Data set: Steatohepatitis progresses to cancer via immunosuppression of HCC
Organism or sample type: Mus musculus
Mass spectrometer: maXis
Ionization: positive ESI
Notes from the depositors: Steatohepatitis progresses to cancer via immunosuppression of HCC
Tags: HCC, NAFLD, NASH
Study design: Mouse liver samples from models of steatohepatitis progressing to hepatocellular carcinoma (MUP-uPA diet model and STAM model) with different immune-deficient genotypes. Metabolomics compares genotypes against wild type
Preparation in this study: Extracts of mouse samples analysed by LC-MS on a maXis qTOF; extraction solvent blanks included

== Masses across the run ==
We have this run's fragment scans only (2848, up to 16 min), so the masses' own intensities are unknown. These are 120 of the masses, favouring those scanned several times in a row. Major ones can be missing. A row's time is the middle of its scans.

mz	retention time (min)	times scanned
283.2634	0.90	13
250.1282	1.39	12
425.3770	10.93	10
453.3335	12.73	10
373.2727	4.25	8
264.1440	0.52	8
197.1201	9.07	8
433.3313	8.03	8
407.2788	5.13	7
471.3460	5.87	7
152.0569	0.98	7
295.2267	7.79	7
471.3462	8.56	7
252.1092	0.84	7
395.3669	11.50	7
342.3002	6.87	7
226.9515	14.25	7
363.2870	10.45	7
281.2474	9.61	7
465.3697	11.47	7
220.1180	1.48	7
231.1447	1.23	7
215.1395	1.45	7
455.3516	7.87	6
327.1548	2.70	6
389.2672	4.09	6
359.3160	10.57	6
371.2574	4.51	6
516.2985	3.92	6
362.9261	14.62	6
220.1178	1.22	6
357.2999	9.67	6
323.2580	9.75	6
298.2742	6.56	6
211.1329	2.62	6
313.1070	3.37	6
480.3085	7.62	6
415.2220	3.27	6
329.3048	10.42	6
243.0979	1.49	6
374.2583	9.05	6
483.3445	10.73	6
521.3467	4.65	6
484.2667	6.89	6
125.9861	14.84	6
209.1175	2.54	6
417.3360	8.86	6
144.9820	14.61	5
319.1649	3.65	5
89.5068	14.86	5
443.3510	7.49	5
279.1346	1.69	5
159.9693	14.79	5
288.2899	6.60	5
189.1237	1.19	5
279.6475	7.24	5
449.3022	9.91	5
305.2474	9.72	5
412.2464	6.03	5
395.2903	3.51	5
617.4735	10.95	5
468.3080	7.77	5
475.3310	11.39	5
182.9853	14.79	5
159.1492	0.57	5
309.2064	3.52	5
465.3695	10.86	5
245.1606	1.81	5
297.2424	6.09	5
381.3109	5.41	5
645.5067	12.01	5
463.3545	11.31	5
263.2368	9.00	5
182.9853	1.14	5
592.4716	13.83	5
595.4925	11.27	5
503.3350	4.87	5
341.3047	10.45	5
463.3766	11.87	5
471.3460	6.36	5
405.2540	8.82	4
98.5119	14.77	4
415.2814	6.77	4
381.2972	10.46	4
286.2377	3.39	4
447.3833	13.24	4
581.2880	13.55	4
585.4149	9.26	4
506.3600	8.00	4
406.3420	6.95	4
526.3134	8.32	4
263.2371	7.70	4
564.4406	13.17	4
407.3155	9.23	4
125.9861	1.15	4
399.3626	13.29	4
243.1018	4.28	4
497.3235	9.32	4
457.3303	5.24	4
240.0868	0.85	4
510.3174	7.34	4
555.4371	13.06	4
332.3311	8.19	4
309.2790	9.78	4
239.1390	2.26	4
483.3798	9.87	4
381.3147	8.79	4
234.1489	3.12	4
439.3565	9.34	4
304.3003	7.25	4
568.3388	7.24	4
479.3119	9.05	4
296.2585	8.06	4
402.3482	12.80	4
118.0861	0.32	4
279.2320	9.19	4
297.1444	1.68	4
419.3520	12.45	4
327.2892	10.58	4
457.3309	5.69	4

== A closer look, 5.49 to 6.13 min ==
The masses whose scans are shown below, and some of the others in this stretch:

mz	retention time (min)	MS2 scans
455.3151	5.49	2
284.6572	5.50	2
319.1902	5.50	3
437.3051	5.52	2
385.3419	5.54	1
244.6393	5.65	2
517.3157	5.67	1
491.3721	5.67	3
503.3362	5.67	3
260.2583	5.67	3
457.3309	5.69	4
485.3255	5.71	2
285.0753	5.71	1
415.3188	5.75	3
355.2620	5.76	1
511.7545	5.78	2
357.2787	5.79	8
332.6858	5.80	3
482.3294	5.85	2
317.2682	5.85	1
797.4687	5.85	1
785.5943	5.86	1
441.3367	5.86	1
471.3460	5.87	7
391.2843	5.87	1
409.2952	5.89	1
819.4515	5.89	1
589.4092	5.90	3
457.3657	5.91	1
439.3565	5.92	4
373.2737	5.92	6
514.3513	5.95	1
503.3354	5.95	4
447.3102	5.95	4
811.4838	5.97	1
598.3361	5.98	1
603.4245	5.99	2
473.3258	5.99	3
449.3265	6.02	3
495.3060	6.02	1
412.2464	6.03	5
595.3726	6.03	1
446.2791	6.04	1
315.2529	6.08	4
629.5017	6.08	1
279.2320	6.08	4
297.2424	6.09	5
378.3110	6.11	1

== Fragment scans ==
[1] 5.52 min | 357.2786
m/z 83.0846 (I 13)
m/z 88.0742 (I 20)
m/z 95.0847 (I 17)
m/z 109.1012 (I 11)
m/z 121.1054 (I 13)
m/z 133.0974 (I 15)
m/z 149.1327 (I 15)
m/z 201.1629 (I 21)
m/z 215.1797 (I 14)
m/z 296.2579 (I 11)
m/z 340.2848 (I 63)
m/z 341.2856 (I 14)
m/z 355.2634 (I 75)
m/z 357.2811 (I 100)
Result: By mass alone: 149.1327 C11H17+, 133.0974 C5H13N2O2+, 109.1012 C8H13+, 95.0847 C7H11+.

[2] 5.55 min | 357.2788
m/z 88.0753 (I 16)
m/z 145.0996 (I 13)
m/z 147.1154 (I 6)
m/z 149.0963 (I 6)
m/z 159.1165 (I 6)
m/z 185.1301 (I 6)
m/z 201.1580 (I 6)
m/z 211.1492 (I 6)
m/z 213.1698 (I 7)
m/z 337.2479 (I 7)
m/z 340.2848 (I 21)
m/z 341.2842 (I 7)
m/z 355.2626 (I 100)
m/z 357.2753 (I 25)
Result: Tentative composition C24H37O2+.

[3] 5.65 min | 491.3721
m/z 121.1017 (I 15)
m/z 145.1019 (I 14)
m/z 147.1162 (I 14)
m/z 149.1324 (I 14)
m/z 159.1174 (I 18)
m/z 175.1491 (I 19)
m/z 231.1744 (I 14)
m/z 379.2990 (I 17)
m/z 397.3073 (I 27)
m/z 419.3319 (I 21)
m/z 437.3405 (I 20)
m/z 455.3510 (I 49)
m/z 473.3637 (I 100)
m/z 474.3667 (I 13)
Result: Ion formula C30H51O5+; adduct and structure open. Estimated probability 1.00.
Peak formulas, by exact mass:
121.1017 = C9H13+
145.1019 = C11H13+
147.1162 = C11H15+
149.1324 = C11H17+
159.1174 = C12H15+
231.1744 = C16H23O+
379.2990 = C27H39O+
419.3319 = C30H43O+
437.3405 = C30H45O2+ (loss of 3 H2O)
455.3510 = C30H47O3+ (loss of 2 H2O)
473.3637 = C30H49O4+ (loss of H2O)

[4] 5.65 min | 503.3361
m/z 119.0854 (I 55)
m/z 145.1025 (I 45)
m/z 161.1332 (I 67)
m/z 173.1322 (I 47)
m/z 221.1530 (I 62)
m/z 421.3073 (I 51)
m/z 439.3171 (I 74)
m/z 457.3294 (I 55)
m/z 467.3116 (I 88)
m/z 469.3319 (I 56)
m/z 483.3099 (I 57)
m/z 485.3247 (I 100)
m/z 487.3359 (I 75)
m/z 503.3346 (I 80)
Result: C30H47O6+; most likely C30H46O6 as [M+H]+. No structure assigned.

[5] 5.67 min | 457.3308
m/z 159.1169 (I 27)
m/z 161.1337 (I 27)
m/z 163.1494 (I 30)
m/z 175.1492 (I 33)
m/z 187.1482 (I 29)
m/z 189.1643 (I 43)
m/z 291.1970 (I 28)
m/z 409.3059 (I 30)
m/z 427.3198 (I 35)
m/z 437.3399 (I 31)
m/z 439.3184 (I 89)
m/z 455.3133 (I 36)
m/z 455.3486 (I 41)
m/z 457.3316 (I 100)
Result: C29H45O4+; most likely C29H44O4 as [M+H]+. No structure assigned. Estimated probability 0.79.
Peak formulas, by exact mass:
159.1169 = C12H15+
187.1482 = C14H19+
189.1643 = C14H21+
427.3198 = C28H43O3+ (loss of CH2O)
439.3184 = C29H43O3+ (loss of H2O)
457.3316 = C29H45O4+ (precursor)
Structure candidates for C29H44O4 [M+H]+, most likely first:
30-Norhederagenin, C=C1CCC2(C(=O)O)CCC3(C)C(=CCC4C5(C)CCC(O)C(C)(CO)C5CCC43C)C2C1 (0.22)
something else (0.78)

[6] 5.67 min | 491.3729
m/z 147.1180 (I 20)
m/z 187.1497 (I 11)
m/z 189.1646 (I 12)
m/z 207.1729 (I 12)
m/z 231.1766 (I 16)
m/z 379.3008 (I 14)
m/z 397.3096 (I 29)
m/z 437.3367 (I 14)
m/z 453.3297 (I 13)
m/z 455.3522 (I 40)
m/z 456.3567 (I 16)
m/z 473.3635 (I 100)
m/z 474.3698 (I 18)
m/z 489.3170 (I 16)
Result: Ion formula C30H51O5+; adduct and structure open. This scan alone may not settle the call. Estimated probability 0.97.
Peak formulas, by exact mass:
189.1646 = C14H21+
379.3008 = C27H39O+
397.3096 = C27H41O2+
455.3522 = C30H47O3+ (loss of 2 H2O)
473.3635 = C30H49O4+ (loss of H2O)
Structure candidates for C30H50O5 [M+H]+, most likely first:
A1-Barrigenol, CC1(C)CC(O)C2(CO)C(C1)C1=CCC3C4(C)CCC(O)C(C)(C)C4CCC3(C)C1(C)C(O)C2O (0.08)
rubiarbonol F, CC(C)C1CC(O)C2C1(CO)CCC1(C)C3C(=CCC21C)C1(C)CC(O)C(O)C(C)(C)C1CC3O (0.04)
something else (0.88)

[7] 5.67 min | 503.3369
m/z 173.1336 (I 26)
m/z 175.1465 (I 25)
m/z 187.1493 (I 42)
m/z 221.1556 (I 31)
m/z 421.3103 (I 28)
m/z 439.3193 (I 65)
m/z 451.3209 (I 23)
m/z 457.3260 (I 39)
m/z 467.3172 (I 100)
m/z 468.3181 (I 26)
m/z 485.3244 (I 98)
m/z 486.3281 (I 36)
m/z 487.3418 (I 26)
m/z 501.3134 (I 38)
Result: Ion formula C30H47O6+; adduct and structure open. This scan alone may not settle the call.

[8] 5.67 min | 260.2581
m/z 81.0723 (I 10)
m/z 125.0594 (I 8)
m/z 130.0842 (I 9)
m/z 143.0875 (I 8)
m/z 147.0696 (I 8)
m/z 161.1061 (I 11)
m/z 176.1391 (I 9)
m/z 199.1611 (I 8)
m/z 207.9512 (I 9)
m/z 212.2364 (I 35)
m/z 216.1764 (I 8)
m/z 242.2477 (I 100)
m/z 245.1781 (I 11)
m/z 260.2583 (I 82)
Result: Ion formula C15H34NO2+; adduct and structure open. Estimated probability 0.94.
Peak formulas, by exact mass:
212.2364 = C14H30N+ (loss of CH4O2)
242.2477 = C15H32NO+ (loss of H2O)
260.2583 = C15H34NO2+ (precursor)

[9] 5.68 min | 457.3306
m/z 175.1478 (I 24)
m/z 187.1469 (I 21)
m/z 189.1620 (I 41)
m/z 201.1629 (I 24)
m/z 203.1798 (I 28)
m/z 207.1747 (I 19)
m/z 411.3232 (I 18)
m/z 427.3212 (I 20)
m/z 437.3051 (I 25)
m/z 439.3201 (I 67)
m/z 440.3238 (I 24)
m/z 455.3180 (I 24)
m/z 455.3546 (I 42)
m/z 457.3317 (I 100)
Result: C29H45O4+; most likely C29H44O4 as [M+H]+. No structure assigned. Estimated probability 0.80.
Peak formulas, by exact mass:
175.1478 = C13H19+
201.1629 = C15H21+
203.1798 = C15H23+
207.1747 = C14H23O+
427.3212 = C28H43O3+ (loss of CH2O)
439.3201 = C29H43O3+ (loss of H2O)
457.3317 = C29H45O4+ (precursor)
Structure candidates for C29H44O4 [M+H]+, most likely first:
30-Norhederagenin, C=C1CCC2(C(=O)O)CCC3(C)C(=CCC4C5(C)CCC(O)C(C)(CO)C5CCC43C)C2C1 (0.22)
something else (0.78)

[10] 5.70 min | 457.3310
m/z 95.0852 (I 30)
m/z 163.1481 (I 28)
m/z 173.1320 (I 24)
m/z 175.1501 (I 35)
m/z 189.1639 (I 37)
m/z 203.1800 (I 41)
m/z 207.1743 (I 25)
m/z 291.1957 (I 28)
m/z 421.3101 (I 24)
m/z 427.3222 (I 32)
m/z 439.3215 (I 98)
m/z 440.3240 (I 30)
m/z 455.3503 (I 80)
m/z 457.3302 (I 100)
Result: C29H45O4+; most likely C29H44O4 as [M+H]+. No structure assigned. Estimated probability 0.81.
Peak formulas, by exact mass:
95.0852 = C7H11+
163.1481 = C12H19+
173.1320 = C13H17+
189.1639 = C14H21+
203.1800 = C15H23+
207.1743 = C14H23O+
291.1957 = C18H27O3+ (loss of C11H18O)
421.3101 = C29H41O2+ (loss of 2 H2O)
427.3222 = C28H43O3+ (loss of CH2O)
439.3215 = C29H43O3+ (loss of H2O)
457.3302 = C29H45O4+ (precursor)

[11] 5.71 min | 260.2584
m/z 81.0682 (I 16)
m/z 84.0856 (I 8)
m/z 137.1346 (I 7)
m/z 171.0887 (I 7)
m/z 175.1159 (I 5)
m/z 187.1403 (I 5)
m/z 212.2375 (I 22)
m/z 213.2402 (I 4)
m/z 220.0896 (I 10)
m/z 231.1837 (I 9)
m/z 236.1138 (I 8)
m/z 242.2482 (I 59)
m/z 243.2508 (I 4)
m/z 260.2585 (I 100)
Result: Ion formula C15H34NO2+; adduct and structure open. Estimated probability 0.96.
Peak formulas, by exact mass:
212.2375 = C14H30N+ (loss of CH4O2)
242.2482 = C15H32NO+ (loss of H2O)
260.2585 = C15H34NO2+ (precursor)

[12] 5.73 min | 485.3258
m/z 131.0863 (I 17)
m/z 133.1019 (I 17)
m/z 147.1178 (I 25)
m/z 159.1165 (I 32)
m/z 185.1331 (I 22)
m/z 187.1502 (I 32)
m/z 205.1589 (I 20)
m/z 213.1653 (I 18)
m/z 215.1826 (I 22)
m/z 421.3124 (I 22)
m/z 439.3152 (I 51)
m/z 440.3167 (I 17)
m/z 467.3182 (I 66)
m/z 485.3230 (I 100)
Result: Comes out with scan 4, and together they fit one molecule, C30H46O6, as [M+H]+ there and [M+H-H2O]+ here. So this ion is probably C30H45O5+.

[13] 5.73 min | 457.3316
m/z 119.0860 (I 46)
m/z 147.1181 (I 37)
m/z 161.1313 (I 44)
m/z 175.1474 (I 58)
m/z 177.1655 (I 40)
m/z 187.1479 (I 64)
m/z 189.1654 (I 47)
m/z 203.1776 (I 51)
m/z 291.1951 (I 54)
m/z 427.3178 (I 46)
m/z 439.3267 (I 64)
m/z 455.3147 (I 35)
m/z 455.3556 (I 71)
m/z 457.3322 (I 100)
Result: Tentative composition C29H45O4+. This scan alone may not settle the call.

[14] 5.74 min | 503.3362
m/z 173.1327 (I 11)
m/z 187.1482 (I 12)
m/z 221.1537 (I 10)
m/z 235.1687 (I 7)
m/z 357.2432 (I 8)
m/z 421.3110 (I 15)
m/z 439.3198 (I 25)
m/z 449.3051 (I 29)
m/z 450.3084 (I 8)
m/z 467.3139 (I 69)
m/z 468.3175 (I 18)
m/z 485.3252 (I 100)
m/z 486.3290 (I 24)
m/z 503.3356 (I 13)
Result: Ion formula C30H47O6+; adduct and structure open. Estimated probability 1.00. Likely class: Prenol lipids.
Peak formulas, by exact mass:
173.1327 = C13H17+
187.1482 = C14H19+
221.1537 = C14H21O2+
235.1687 = C15H23O2+
357.2432 = C23H33O3+ (loss of C7H14O3)
421.3110 = C29H41O2+
439.3198 = C29H43O3+ (loss of CH2O2 + H2O)
449.3051 = C30H41O3+ (loss of 3 H2O)
467.3139 = C30H43O4+ (loss of 2 H2O)
485.3252 = C30H45O5+ (loss of H2O)
503.3356 = C30H47O6+ (precursor)

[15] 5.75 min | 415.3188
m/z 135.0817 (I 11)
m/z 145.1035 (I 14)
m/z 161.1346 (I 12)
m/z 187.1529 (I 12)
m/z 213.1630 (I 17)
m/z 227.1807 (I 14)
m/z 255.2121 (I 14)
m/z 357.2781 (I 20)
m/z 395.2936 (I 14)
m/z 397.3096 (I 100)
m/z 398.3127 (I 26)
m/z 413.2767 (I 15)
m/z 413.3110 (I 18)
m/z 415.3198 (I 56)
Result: Tentative composition C27H43O3+.

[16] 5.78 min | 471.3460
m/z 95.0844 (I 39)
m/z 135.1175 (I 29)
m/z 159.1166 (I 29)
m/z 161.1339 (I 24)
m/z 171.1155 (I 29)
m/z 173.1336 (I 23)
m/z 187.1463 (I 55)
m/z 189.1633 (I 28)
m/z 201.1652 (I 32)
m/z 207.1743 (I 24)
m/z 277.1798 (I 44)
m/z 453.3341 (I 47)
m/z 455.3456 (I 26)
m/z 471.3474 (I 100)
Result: Ion formula C30H47O4+; adduct and structure open. This scan alone may not settle the call.

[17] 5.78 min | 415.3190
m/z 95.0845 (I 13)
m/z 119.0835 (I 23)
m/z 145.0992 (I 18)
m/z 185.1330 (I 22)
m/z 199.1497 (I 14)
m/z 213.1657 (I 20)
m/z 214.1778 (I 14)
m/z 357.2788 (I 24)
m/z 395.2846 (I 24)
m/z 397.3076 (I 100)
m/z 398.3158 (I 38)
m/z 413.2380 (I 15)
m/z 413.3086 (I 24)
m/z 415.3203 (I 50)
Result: Tentative composition C27H43O3+.

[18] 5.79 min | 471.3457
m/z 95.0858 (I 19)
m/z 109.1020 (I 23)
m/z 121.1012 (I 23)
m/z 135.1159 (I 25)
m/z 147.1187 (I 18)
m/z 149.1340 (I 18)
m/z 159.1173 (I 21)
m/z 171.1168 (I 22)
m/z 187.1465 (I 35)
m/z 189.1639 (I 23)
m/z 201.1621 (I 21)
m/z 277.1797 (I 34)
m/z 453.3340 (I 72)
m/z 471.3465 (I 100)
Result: Ion formula C30H47O4+; adduct and structure open. Estimated probability 1.00.
Peak formulas, by exact mass:
95.0858 = C7H11+
109.1020 = C8H13+
121.1012 = C9H13+
135.1159 = C10H15+
159.1173 = C12H15+
171.1168 = C13H15+
189.1639 = C14H21+
277.1797 = C17H25O3+ (loss of C13H22O)
453.3340 = C30H45O3+ (loss of H2O)
471.3465 = C30H47O4+ (precursor)

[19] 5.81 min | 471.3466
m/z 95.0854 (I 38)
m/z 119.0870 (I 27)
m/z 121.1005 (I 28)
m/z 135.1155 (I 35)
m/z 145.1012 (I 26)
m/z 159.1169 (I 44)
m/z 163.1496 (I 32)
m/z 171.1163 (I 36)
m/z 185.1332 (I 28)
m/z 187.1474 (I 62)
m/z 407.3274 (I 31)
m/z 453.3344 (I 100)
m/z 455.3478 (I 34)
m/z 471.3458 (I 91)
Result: Ion formula C30H47O4+; adduct and structure open. This scan alone may not settle the call.

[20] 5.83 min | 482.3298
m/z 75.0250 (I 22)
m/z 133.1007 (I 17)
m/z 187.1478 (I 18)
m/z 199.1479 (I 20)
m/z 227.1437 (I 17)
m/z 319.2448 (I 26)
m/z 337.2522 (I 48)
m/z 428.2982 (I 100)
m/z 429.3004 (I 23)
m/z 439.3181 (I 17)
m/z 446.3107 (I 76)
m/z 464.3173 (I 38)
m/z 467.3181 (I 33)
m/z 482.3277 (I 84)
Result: Tentatively CSCCNC(=O)CCC(C)C1CCC2C3C(O)CC4CC(O)CCC4(C)C3CC(O)C12C or a related isomer (C27H47NO4S, [M+H]+). Estimated probability 0.52. Likely class: Steroids and steroid derivatives. This scan alone may not settle the call.
Peak formulas, by exact mass:
133.1007 = C10H13+
187.1478 = C14H19+
199.1479 = C15H19+
227.1437 = C16H19O+
319.2448 = C21H35S+ (loss of C6H13NO4)
337.2522 = C24H33O+
428.2982 = C27H42NOS+ (loss of 3 H2O)
464.3173 = C27H46NO3S+ (loss of H2O)
482.3277 = C27H48NO4S+ (precursor)
Structure candidates for C27H47NO4S [M+H]+, most likely first:
CSCCNC(=O)CCC(C)C1CCC2C3C(O)CC4CC(O)CCC4(C)C3CC(O)C12C (0.37)
CSCCNC(=O)CCC(C)C1CCC2C3C(O)C(O)C4CC(O)CCC4(C)C3CCC12C (0.11)
something else (0.52)

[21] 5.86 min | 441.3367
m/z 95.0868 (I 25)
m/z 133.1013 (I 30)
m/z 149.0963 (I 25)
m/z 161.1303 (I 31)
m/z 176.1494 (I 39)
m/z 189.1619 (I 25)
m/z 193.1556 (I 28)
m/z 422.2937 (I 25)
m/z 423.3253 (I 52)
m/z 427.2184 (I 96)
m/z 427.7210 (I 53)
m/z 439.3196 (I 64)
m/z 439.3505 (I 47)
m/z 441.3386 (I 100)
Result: Tentative composition C29H45O3+.

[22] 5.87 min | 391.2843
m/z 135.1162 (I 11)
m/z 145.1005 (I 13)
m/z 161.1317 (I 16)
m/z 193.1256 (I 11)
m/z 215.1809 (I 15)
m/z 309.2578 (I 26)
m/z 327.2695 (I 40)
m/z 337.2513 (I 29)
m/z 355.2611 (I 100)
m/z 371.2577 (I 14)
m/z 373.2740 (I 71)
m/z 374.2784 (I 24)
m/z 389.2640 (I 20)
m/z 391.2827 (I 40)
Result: Ion formula C24H39O4+; adduct and structure open. May be an in-source fragment.

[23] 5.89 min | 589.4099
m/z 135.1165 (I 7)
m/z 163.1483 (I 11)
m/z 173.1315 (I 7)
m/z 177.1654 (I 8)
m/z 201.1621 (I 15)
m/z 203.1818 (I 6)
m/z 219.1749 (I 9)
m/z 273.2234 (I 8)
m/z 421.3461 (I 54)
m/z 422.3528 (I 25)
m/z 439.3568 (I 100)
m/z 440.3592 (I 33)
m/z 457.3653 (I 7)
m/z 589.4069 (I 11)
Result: C35H57O7+; most likely C35H56O7 as [M+H]+. No structure assigned. Estimated probability 0.73.
Peak formulas, by exact mass:
135.1165 = C10H15+
163.1483 = C12H19+
173.1315 = C13H17+
219.1749 = C15H23O+
421.3461 = C30H45O+ (loss of C5H12O6)
422.3528 = C30H46O+•
439.3568 = C30H47O2+ (loss of C5H10O5)
457.3653 = C30H49O3+ (loss of C5H8O4)
589.4069 = C35H57O7+ (precursor)

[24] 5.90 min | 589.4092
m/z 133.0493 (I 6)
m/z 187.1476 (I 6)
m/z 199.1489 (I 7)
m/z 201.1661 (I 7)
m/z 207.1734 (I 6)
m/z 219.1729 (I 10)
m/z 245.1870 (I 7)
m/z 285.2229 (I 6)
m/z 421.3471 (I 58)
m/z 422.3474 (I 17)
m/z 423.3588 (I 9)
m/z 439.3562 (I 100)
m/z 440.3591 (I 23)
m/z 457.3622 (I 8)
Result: Ion formula C35H57O7+; adduct and structure open. This scan alone may not settle the call. Estimated probability 0.93.
Peak formulas, by exact mass:
133.0493 = C5H9O4+
187.1476 = C14H19+
199.1489 = C15H19+
207.1734 = C14H23O+
421.3471 = C30H45O+ (loss of C5H12O6)
439.3562 = C30H47O2+ (loss of C5H10O5)

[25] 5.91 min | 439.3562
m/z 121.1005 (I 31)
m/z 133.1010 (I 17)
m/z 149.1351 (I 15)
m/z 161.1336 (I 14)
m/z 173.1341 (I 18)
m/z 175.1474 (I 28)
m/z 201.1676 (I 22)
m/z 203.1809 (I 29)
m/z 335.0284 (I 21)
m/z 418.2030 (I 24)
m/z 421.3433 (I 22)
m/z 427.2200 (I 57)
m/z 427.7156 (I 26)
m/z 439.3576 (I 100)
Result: Ion formula C30H47O2+; adduct and structure open.

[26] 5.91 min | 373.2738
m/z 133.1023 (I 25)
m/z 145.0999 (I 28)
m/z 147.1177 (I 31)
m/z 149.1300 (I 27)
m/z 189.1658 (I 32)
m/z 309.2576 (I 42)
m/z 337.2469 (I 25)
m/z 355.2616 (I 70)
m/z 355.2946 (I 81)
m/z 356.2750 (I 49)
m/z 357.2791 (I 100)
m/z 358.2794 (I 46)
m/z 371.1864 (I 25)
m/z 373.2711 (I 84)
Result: Mass differences fit CH2O2 + H2O to 309.2576.

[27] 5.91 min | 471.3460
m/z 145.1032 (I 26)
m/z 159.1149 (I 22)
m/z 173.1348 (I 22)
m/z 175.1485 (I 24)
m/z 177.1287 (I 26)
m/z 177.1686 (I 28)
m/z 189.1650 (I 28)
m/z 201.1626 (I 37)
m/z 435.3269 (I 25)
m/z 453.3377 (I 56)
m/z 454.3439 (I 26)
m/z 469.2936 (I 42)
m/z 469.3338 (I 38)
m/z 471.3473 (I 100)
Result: Ion formula C30H47O4+; adduct and structure open.

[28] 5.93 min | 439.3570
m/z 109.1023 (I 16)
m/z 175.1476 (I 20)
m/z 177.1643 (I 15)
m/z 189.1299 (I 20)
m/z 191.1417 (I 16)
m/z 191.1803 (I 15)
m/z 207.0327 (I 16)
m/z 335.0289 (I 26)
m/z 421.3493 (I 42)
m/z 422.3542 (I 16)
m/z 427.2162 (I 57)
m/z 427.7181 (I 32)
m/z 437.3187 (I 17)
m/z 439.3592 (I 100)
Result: Tentative composition C30H47O2+.

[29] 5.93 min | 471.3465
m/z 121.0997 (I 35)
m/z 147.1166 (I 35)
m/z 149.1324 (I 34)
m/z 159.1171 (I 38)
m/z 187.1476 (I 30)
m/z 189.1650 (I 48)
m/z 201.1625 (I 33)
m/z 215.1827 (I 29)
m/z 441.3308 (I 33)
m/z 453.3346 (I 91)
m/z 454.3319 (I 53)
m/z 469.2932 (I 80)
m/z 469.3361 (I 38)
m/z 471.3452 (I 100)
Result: Ion formula C30H47O4+; adduct and structure open.

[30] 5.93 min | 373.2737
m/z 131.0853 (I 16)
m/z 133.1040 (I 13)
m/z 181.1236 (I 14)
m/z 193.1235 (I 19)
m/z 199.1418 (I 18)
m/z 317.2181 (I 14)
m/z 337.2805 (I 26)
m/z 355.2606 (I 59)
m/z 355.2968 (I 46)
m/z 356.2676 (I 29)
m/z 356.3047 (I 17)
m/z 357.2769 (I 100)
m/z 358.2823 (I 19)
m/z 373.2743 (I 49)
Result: Ion formula C24H37O3+; adduct and structure open. May be an in-source fragment.

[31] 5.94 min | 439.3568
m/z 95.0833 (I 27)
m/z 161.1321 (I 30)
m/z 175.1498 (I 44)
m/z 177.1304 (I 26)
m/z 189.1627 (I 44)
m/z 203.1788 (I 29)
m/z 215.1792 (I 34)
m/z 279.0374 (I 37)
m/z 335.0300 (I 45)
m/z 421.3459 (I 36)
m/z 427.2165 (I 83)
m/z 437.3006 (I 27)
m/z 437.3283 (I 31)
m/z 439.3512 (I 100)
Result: Mass differences fit H2O to 421.3459. By mass alone: 161.1321 C12H17+.

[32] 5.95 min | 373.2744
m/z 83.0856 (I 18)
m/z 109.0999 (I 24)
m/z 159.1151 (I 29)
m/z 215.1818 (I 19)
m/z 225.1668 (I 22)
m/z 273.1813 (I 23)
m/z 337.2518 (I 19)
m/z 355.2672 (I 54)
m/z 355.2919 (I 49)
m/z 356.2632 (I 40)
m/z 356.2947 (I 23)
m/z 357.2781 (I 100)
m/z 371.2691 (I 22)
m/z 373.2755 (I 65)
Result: Tentative composition C24H37O3+. May be an in-source fragment. Much of the strong signal is not assigned to this ion.

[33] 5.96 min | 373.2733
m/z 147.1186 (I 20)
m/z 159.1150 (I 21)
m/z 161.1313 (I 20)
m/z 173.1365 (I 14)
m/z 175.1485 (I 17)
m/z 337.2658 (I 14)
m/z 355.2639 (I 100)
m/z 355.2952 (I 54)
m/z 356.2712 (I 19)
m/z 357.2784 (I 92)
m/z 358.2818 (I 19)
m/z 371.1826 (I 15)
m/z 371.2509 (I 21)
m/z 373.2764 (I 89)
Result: No annotation.

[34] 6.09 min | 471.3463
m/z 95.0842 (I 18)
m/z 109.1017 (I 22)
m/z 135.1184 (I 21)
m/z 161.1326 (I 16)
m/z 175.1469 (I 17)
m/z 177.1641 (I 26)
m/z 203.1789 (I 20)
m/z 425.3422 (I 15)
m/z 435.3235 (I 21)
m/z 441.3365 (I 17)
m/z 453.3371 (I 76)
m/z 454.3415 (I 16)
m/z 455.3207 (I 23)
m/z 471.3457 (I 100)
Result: Ion formula C30H47O4+; adduct and structure open. Estimated probability 1.00.
Peak formulas, by exact mass:
109.1017 = C8H13+
161.1326 = C12H17+
177.1641 = C13H21+
203.1789 = C15H23+
425.3422 = C29H45O2+ (loss of CH2O2)
435.3235 = C30H43O2+ (loss of 2 H2O)
441.3365 = C29H45O3+ (loss of CH2O)
453.3371 = C30H45O3+ (loss of H2O)
471.3457 = C30H47O4+ (precursor)

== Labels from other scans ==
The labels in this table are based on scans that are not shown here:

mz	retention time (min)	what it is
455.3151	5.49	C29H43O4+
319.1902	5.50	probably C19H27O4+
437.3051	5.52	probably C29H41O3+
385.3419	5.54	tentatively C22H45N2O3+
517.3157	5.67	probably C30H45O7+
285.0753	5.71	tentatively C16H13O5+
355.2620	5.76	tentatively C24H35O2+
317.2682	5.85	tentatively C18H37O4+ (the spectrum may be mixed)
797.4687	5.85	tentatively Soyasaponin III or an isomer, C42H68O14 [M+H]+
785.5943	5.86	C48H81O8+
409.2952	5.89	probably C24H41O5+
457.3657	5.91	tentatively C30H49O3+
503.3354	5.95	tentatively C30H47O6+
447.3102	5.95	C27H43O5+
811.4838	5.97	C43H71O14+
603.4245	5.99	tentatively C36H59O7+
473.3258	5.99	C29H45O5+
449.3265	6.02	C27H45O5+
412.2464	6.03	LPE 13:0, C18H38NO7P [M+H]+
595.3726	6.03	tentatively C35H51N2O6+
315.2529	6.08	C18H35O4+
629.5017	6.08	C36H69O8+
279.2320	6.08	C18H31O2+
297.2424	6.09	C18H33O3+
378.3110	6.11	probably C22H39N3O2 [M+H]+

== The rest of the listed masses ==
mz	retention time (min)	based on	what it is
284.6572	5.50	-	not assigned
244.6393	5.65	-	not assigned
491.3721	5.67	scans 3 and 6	C30H51O5+
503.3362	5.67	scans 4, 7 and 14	probably C30H46O6 [M+H]+
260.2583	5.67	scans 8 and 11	C15H34NO2+
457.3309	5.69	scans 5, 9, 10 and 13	probably C29H44O4 [M+H]+
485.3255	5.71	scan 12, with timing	probably [M+H-H2O]+ of the molecule that gives 503.3362 (C30H46O6)
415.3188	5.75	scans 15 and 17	tentatively C27H43O3+
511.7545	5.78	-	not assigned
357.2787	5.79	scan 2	tentatively C24H37O2+
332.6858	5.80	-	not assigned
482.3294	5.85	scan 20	tentatively CSCCNC(=O)CCC(C)C1CCC2C3C(O)CC4CC(O)CCC4(C)C3CC(O)C12C or an isomer, C27H47NO4S [M+H]+
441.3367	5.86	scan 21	tentatively C29H45O3+
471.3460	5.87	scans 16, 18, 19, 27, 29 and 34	probably C30H47O4+
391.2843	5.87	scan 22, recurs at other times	probably C24H39O4+ (perhaps background, or a peak's tail)
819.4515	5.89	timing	probably [M+Na]+ of the molecule that gives 797.4687 (tentatively Soyasaponin III or an isomer)
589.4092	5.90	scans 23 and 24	probably C35H56O7 [M+H]+
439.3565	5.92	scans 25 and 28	probably C30H47O2+
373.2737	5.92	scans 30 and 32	probably C24H37O3+
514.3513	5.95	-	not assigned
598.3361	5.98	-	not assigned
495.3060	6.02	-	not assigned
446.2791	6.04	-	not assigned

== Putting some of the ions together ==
- At 5.67 min, 2 masses probably come from one molecule, C30H46O6: 503.3362 [M+H]+ and 485.3255 [M+H-H2O]+.
- At 5.85 min, 2 masses probably come from one molecule, tentatively Soyasaponin III or an isomer (C42H68O14): 797.4687 [M+H]+ and 819.4515 [M+Na]+.